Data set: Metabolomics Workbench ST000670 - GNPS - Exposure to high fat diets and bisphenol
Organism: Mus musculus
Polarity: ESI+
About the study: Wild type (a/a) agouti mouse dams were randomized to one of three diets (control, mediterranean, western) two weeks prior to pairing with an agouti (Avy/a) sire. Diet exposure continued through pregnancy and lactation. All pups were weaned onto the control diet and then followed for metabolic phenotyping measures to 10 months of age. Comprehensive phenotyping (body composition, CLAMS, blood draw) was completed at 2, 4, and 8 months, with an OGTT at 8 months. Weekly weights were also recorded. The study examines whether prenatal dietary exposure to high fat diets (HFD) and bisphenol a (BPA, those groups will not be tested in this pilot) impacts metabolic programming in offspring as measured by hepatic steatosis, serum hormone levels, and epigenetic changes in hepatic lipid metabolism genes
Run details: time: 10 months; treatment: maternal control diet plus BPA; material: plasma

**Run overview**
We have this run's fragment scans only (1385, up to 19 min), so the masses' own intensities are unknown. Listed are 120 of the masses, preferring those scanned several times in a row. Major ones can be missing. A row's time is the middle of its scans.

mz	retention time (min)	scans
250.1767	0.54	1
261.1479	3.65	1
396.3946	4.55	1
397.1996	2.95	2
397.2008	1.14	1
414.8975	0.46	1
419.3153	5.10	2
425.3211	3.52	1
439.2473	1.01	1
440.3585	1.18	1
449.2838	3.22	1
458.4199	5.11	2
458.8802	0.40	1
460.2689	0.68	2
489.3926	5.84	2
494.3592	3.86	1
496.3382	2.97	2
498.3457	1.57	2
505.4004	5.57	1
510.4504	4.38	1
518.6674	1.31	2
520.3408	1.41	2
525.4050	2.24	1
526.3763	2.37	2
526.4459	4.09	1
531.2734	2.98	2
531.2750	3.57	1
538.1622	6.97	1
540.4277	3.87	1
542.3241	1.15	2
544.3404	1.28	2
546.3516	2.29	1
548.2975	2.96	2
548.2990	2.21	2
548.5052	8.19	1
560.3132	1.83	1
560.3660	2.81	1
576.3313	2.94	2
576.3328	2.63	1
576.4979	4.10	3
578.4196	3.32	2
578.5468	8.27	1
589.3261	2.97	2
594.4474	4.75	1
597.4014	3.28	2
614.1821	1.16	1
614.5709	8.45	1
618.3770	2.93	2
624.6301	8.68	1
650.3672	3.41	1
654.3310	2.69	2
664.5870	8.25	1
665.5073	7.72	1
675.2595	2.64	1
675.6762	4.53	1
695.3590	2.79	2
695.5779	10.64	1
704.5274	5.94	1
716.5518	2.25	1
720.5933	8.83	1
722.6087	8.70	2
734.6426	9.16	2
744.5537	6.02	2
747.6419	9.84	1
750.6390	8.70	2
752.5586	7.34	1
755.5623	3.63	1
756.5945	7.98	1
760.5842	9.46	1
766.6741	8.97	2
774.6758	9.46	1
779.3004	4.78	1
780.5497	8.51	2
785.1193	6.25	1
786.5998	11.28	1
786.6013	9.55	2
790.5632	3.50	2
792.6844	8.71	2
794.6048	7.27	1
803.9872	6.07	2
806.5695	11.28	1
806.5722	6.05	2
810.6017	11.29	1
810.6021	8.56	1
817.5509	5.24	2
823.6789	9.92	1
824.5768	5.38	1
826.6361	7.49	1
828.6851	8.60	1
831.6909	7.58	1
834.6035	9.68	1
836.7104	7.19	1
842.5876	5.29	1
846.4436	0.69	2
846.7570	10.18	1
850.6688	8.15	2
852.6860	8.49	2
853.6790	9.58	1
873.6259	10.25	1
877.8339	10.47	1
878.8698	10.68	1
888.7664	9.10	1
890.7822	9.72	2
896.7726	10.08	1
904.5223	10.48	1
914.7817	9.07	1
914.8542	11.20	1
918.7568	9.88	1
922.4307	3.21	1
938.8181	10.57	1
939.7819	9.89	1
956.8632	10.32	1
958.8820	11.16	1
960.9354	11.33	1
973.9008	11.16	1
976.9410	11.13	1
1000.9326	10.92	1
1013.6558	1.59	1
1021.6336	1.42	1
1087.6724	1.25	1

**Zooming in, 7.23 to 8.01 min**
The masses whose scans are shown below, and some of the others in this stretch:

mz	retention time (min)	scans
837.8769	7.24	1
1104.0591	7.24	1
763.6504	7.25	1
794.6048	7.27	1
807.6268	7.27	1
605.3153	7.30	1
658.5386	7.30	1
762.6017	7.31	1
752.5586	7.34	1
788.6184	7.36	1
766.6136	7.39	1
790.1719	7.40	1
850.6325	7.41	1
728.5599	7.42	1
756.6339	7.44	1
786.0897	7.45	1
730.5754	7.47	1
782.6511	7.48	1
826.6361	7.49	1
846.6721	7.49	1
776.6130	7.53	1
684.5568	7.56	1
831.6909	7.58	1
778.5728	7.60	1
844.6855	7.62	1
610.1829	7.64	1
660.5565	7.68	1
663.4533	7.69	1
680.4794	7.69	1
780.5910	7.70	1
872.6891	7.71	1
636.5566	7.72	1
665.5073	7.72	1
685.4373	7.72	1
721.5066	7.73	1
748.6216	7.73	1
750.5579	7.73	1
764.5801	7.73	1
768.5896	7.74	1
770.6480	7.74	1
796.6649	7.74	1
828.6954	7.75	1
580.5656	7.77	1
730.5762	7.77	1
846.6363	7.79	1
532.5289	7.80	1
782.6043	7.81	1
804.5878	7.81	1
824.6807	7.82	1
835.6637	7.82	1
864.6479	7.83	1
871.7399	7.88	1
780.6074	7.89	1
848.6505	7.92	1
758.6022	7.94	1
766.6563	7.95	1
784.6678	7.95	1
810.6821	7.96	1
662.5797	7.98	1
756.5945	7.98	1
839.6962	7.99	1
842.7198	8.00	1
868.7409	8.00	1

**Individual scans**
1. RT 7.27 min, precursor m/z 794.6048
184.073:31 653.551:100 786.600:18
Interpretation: Ion formula probably C46H85NO7P+.
Fragment ions: 184.073 = C5H15NO4P+

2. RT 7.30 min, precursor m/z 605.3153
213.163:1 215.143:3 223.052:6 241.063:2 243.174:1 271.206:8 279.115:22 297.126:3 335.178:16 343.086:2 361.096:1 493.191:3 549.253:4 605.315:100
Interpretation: Putatively Bis (2,4-di-tert-butylphenyl) pentaerythritol diphosphite (C33H50O6P2, [M+H]+): CC(C)(C)c1ccc(OP2OCC3(CO2)COP(Oc2ccc(C(C)(C)C)cc2C(C)(C)C)OC3)c(C(C)(C)C)c1.
Fragment ions: 605.315 = C33H51O6P2+ precursor; 335.178 = C19H28O3P+; 271.206 = C19H27O+; 243.174 = C17H23O+; 223.052 = C11H12O3P+; 215.143 = C15H19O+; 213.163 = C16H21+

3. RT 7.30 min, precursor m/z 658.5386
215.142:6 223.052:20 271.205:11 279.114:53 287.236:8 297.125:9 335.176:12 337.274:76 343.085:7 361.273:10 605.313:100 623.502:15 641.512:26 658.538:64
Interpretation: Level 3: DG 18:2_20:4 | C41H68O5 | [M+NH4]+.
Fragment ions: 658.538 = C41H72NO5+ precursor; 641.512 = C41H69O5+ (NH3 lost); 623.502 = C41H67O4+ (H2O + NH3 lost); 361.273 = C23H37O3+; 337.274 = C21H37O3+; 287.236 = C20H31O+; 271.205 = C19H27O+; 215.142 = C15H19O+

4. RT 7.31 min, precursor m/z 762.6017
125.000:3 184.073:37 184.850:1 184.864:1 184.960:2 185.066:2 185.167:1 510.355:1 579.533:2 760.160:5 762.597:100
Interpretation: Lipid: PC 34:0 (C42H84NO8P, [M+H]+). Only the total of carbons and double bonds is known.
Fragment ions: 762.597 = C42H85NO8P+ precursor; 579.533 = C37H71O4+; 184.073 = C5H15NO4P+; 125.000 = C2H6O4P+

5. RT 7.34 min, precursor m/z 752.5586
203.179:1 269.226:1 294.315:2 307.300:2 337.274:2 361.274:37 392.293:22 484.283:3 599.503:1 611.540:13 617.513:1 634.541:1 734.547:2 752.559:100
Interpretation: [M+H]+ of PE O-38:5, C43H78NO7P.
Fragment ions: 752.559 = C43H79NO7P+ precursor; 734.547 = C43H77NO6P+ (H2O lost); 611.540 = C41H71O3+; 484.283 = C25H43NO6P+; 361.274 = C23H37O3+; 337.274 = C21H37O3+; 307.300 = C21H39O+; 294.315 = C20H40N+

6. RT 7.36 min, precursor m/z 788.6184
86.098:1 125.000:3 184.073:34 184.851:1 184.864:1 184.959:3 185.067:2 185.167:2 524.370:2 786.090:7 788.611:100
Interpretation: Lipid: PC 36:1 (C44H86NO8P, [M+H]+).
Fragment ions: 788.611 = C44H87NO8P+ precursor; 524.370 = C26H55NO7P+; 184.073 = C5H15NO4P+; 125.000 = C2H6O4P+

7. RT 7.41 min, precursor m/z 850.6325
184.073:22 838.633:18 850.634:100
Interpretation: Likely formula C49H88NO8P ([M+H]+, ion C49H89NO8P+). Likely class: Glycerophospholipids.
Fragment ions: 850.634 = C49H89NO8P+ precursor; 184.073 = C5H15NO4P+

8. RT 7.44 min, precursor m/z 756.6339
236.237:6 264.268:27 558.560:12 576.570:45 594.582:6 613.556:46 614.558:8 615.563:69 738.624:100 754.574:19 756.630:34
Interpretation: [M+H]+ of HexCer 38:1;O2, C44H85NO8.
Fragment ions: 756.630 = C44H86NO8+ precursor; 738.624 = C44H84NO7+ (H2O lost); 613.556 = C41H73O3+; 594.582 = C38H76NO3+; 576.570 = C38H74NO2+; 558.560 = C38H72NO+; 264.268 = C18H34N+; 236.237 = C16H30N+

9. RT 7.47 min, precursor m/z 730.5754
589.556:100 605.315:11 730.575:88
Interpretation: Ion formula probably C41H81NO7P+. Likely class: Glycerophospholipids.
Fragment ions: 730.575 = C41H81NO7P+ precursor; 589.556 = C39H73O3+

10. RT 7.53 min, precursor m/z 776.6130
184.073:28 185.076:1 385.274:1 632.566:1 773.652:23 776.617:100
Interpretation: Likely formula C43H86NO8P ([M+H]+, ion C43H87NO8P+).
Fragment ions: 776.617 = C43H87NO8P+ precursor; 184.073 = C5H15NO4P+

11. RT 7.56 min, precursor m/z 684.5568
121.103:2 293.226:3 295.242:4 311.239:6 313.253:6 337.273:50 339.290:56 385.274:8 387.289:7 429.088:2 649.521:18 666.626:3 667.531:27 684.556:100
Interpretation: Lipid: DG 40:7 (C43H70O5, [M+NH4]+). Only the total of carbons and double bonds is known.
Fragment ions: 684.556 = C43H74NO5+ precursor; 667.531 = C43H71O5+ (NH3 lost); 649.521 = C43H69O4+ (H2O + NH3 lost); 387.289 = C25H39O3+; 385.274 = C25H37O3+; 339.290 = C21H39O3+; 337.273 = C21H37O3+; 313.253 = C22H33O+; 295.242 = C22H31+; 293.226 = C22H29+

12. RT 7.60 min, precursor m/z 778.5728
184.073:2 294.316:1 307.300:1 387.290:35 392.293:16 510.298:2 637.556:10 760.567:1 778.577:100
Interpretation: Composition C45H81NO7P+; not identified further. Likely class: Glycerophospholipids.
Fragment ions: 778.577 = C45H81NO7P+ precursor; 637.556 = C43H73O3+; 510.298 = C27H45NO6P+; 387.290 = C25H39O3+; 184.073 = C5H15NO4P+

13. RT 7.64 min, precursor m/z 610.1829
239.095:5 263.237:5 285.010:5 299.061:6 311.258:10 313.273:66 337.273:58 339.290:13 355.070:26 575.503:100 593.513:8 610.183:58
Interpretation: Likely siloxane background ion. This scan alone may not settle the call.

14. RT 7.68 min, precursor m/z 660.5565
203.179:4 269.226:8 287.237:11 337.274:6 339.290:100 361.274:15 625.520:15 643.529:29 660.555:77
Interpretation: DG 18:1_20:4, C41H70O5, [M+NH4]+; diacylglycerol by its class-specific fragments. Chain lengths come from the fragments; sn-positions and double-bond positions are open.
Fragment ions: 660.555 = C41H74NO5+ precursor; 643.529 = C41H71O5+ (NH3 lost); 625.520 = C41H69O4+ (H2O + NH3 lost); 361.274 = C23H37O3+; 339.290 = C21H39O3+; 337.274 = C21H37O3+; 287.237 = C20H31O+; 269.226 = C20H29+; 203.179 = C15H23+

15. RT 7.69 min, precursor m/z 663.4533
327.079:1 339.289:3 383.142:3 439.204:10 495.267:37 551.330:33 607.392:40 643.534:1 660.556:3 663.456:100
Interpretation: Neutral formula C42H63O4P ([M+H]+); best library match Tris(2,4-di-tert-butylphenyl)phosphate, SMILES CC(C)(C)c1ccc(OP(=O)(Oc2ccc(C(C)(C)C)cc2C(C)(C)C)Oc2ccc(C(C)(C)C)cc2C(C)(C)C)c(C(C)(C)C)c1. (Organic acids and derivatives > Organic phosphoric acids and derivatives).
Fragment ions: 663.456 = C42H64O4P+ precursor; 607.392 = C38H56O4P+ (C4H8 lost); 551.330 = C34H48O4P+; 495.267 = C30H40O4P+; 439.204 = C26H32O4P+; 383.142 = C22H24O4P+

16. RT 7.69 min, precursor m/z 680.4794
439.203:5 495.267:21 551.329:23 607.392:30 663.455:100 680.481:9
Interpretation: Comes out with scan 15, and together they fit one molecule, C42H63O4P, as [M+H]+ there and [M+NH4]+ here. [M+NH4]+ of C42H63O4P, probably Tris(2,4-di-tert-butylphenyl)phosphate, CC(C)(C)c1ccc(OP(=O)(Oc2ccc(C(C)(C)C)cc2C(C)(C)C)Oc2ccc(C(C)(C)C)cc2C(C)(C)C)c(C(C)(C)C)c1. Likely class: Organic phosphoric acids and derivatives.
Chance of each structure for C42H63O4P [M+NH4]+: Tris(2,4-di-tert-butylphenyl)phosphate, CC(C)(C)c1ccc(OP(=O)(Oc2ccc(C(C)(C)C)cc2C(C)(C)C)Oc2ccc(C(C)(C)C)cc2C(C)(C)C)c(C(C)(C)C)c1, p=0.73; tris(3,5-ditert-butylphenyl) phosphate, CC(C)(C)c1cc(OP(=O)(Oc2cc(C(C)(C)C)cc(C(C)(C)C)c2)Oc2cc(C(C)(C)C)cc(C(C)(C)C)c2)cc(C(C)(C)C)c1, p=0.04; something else, p=0.23
Fragment ions: 680.481 = C42H67NO4P+ precursor; 663.455 = C42H64O4P+ (NH3 lost); 607.392 = C38H56O4P+ (C4H11N lost); 551.329 = C34H48O4P+; 495.267 = C30H40O4P+; 439.203 = C26H32O4P+

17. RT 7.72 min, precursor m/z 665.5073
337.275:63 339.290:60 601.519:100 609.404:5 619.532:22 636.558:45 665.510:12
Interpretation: Comes out with scan 14, and together they fit one molecule, C41H70O5, as [M+NH4]+ there and [M+Na]+ here. That would make the ion C41H70NaO5+.
Fragment ions: 665.510 = C41H70NaO5+ precursor; 339.290 = C21H39O3+; 337.275 = C21H37O3+

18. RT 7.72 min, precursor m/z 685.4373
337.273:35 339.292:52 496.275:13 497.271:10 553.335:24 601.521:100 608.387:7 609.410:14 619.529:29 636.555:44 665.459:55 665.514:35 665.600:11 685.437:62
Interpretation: Appears at about the same time as scan 15, and together they fit one molecule, C42H63O4P, as [M+H]+ there and [M+Na]+ here. So this ion is probably C42H63NaO4P+.

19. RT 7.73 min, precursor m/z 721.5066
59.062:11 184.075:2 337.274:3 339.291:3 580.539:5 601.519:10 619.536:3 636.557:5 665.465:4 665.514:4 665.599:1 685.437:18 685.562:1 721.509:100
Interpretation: Ion formula probably C44H70N2O4P+. Another ion of the same compound would help confirm this.

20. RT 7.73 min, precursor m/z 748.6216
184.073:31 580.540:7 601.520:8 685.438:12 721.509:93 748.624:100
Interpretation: Ion formula probably C42H87NO7P+.

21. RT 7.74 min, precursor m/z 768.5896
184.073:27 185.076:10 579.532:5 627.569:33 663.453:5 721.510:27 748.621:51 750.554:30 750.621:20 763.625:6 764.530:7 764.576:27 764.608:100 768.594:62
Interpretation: Ion formula probably C44H83NO7P+. Much of the strong signal is not assigned to this ion.

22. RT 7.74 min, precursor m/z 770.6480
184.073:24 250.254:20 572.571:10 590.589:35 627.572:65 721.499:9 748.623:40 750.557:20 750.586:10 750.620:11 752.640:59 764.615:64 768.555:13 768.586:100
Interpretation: Composition C45H88NO8+; not identified further. This scan alone may not settle the call.

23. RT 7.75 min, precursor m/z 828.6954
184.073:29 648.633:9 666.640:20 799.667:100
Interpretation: Tentatively the lipid SM 42:3;O2 (C47H91N2O6P, [M+NH4]+).
Fragment ions: 799.667 = C46H92N2O6P+ (CH3N lost); 184.073 = C5H15NO4P+

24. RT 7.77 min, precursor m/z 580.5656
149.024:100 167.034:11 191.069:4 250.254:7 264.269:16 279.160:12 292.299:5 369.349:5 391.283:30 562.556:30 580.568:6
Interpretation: Ion formula probably C37H74NO3+. This scan alone may not settle the call.

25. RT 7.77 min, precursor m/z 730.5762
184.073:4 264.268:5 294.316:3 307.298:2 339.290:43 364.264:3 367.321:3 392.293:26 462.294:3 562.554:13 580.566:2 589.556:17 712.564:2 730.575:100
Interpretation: Composition C41H81NO7P+; not identified further. Likely class: Glycerophospholipids.
Fragment ions: 730.575 = C41H81NO7P+ precursor; 712.564 = C41H79NO6P+ (H2O lost); 589.556 = C39H73O3+; 580.566 = C37H74NO3+; 562.554 = C37H72NO2+; 367.321 = C23H43O3+; 364.264 = C25H34NO+; 339.290 = C21H39O3+; 307.298 = C21H39O+; 294.316 = C20H40N+; 264.268 = C18H34N+; 184.073 = C5H15NO4P+

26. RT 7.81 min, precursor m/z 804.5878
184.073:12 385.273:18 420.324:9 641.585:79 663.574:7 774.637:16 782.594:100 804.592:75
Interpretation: Ion formula probably C45H84NNaO7P+.

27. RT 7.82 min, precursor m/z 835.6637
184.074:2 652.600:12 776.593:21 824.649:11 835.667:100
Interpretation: Likely formula C47H93N2O6P ([M+Na]+, ion C47H93N2NaO6P+). Likely class: Sphingolipids.
Fragment ions: 835.667 = C47H93N2NaO6P+ precursor; 776.593 = C44H84NNaO6P+ (C3H9N lost)

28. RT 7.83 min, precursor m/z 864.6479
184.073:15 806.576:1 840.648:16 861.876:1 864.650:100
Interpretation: Composition C50H91NO8P+; not identified further.

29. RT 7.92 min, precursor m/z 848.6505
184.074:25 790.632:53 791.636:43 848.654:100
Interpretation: Ion formula probably C50H91NO7P+.
Fragment ions: 848.654 = C50H91NO7P+ precursor; 791.636 = C48H88O6P+ (C2H3NO lost); 184.074 = C5H15NO4P+

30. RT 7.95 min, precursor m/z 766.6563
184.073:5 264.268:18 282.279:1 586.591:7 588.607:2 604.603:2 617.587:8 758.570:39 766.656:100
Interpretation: Ion formula probably C46H88NO7+.

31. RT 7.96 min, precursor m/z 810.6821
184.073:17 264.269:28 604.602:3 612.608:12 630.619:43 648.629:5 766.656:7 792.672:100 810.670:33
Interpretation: Tentatively the lipid HexCer 42:2;O2 (C48H91NO8, [M+H]+).
Fragment ions: 792.672 = C48H90NO7+ (H2O lost); 766.656 = C46H88NO7+ (C2H4O lost); 648.629 = C42H82NO3+; 630.619 = C42H80NO2+; 612.608 = C42H78NO+; 264.269 = C18H34N+

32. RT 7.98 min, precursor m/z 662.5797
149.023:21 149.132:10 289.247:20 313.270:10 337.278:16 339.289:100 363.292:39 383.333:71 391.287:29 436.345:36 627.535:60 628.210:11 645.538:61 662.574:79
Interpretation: Composition C41H76NO5+; not identified further. Likely class: Glycerolipids.
Fragment ions: 662.574 = C41H76NO5+ precursor; 627.535 = C41H71O4+ (H2O + NH3 lost); 436.345 = C26H46NO4+; 391.287 = C24H39O4+; 339.289 = C21H39O3+; 337.278 = C24H35N+•; 149.132 = C11H17+; 149.023 = C8H5O3+

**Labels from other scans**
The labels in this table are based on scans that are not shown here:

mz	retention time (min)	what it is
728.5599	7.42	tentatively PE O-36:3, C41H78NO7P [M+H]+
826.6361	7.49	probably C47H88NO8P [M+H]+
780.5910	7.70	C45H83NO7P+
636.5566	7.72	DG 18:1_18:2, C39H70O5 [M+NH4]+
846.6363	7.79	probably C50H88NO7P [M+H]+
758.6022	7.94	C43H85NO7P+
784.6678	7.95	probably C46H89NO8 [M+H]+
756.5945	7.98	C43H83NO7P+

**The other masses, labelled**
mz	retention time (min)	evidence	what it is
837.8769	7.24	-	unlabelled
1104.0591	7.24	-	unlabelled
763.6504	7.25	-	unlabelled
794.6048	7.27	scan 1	tentatively C46H85NO7P+
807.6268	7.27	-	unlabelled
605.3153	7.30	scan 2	putatively Bis (2,4-di-tert-butylphenyl) pentaerythritol diphosphite, C33H50O6P2 [M+H]+, usually a lab contaminant
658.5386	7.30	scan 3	DG 18:2_20:4, C41H68O5 [M+NH4]+
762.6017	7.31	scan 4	PC 34:0, C42H84NO8P [M+H]+
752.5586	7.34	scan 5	PE O-38:5, C43H78NO7P [M+H]+
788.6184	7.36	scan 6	PC 36:1, C44H86NO8P [M+H]+
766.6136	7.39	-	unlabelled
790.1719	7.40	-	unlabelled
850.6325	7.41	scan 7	probably C49H88NO8P [M+H]+
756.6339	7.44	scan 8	HexCer 38:1;O2, C44H85NO8 [M+H]+
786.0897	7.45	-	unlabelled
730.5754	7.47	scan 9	tentatively C41H81NO7P+
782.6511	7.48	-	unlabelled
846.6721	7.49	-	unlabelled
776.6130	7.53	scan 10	probably C43H86NO8P [M+H]+
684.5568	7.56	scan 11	DG 40:7, C43H70O5 [M+NH4]+
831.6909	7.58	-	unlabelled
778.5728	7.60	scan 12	C45H81NO7P+
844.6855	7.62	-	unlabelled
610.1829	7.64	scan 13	probably a siloxane background ion
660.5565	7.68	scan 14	DG 18:1_20:4, C41H70O5 [M+NH4]+
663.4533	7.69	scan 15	putatively Tris(2,4-di-tert-butylphenyl)phosphate, C42H63O4P [M+H]+, usually a lab contaminant
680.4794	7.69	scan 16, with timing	probably [M+NH4]+ of the molecule that gives 663.4533 (putatively Tris(2,4-di-tert-butylphenyl)phosphate), usually a lab contaminant
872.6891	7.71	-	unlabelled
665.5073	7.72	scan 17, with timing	probably [M+Na]+ of the molecule that gives 660.5565 (DG 18:1_20:4)
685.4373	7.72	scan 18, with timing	probably [M+Na]+ of the molecule that gives 663.4533 (putatively Tris(2,4-di-tert-butylphenyl)phosphate), usually a lab contaminant
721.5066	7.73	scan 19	tentatively C44H70N2O4P+
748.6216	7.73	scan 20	tentatively C42H87NO7P+
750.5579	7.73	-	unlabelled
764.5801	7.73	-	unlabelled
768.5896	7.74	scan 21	tentatively C44H83NO7P+ (the spectrum may be mixed)
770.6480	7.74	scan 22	probably C45H88NO8+
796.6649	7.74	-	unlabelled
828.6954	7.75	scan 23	tentatively SM 42:3;O2, C47H91N2O6P [M+NH4]+
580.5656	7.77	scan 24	tentatively C37H74NO3+
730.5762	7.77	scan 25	C41H81NO7P+
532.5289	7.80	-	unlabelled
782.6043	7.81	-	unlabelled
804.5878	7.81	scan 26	tentatively C45H84NNaO7P+
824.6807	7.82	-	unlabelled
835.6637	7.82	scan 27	probably C47H93N2O6P [M+Na]+
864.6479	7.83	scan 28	probably C50H91NO8P+
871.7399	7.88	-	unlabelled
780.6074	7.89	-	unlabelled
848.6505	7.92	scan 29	tentatively C50H91NO7P+
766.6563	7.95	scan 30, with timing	probably [M+H-H2O]+ of the molecule that gives 784.6678 (C46H89NO8)
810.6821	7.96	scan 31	tentatively HexCer 42:2;O2, C48H91NO8 [M+H]+
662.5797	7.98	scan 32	C41H76NO5+
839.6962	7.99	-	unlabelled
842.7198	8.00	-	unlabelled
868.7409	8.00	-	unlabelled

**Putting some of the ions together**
- At 7.68 min, 2 masses probably come from one molecule, DG 18:1_20:4 (C41H70O5): 660.5565 [M+NH4]+ and 665.5073 [M+Na]+.
- At 7.69 min, 3 masses probably come from one molecule, putatively Tris(2,4-di-tert-butylphenyl)phosphate (C42H63O4P), usually a lab contaminant: 663.4533 [M+H]+, 685.4373 [M+Na]+ and 680.4794 [M+NH4]+.
- At 7.95 min, 2 masses probably come from one molecule, C46H89NO8: 784.6678 [M+H]+ and 766.6563 [M+H-H2O]+.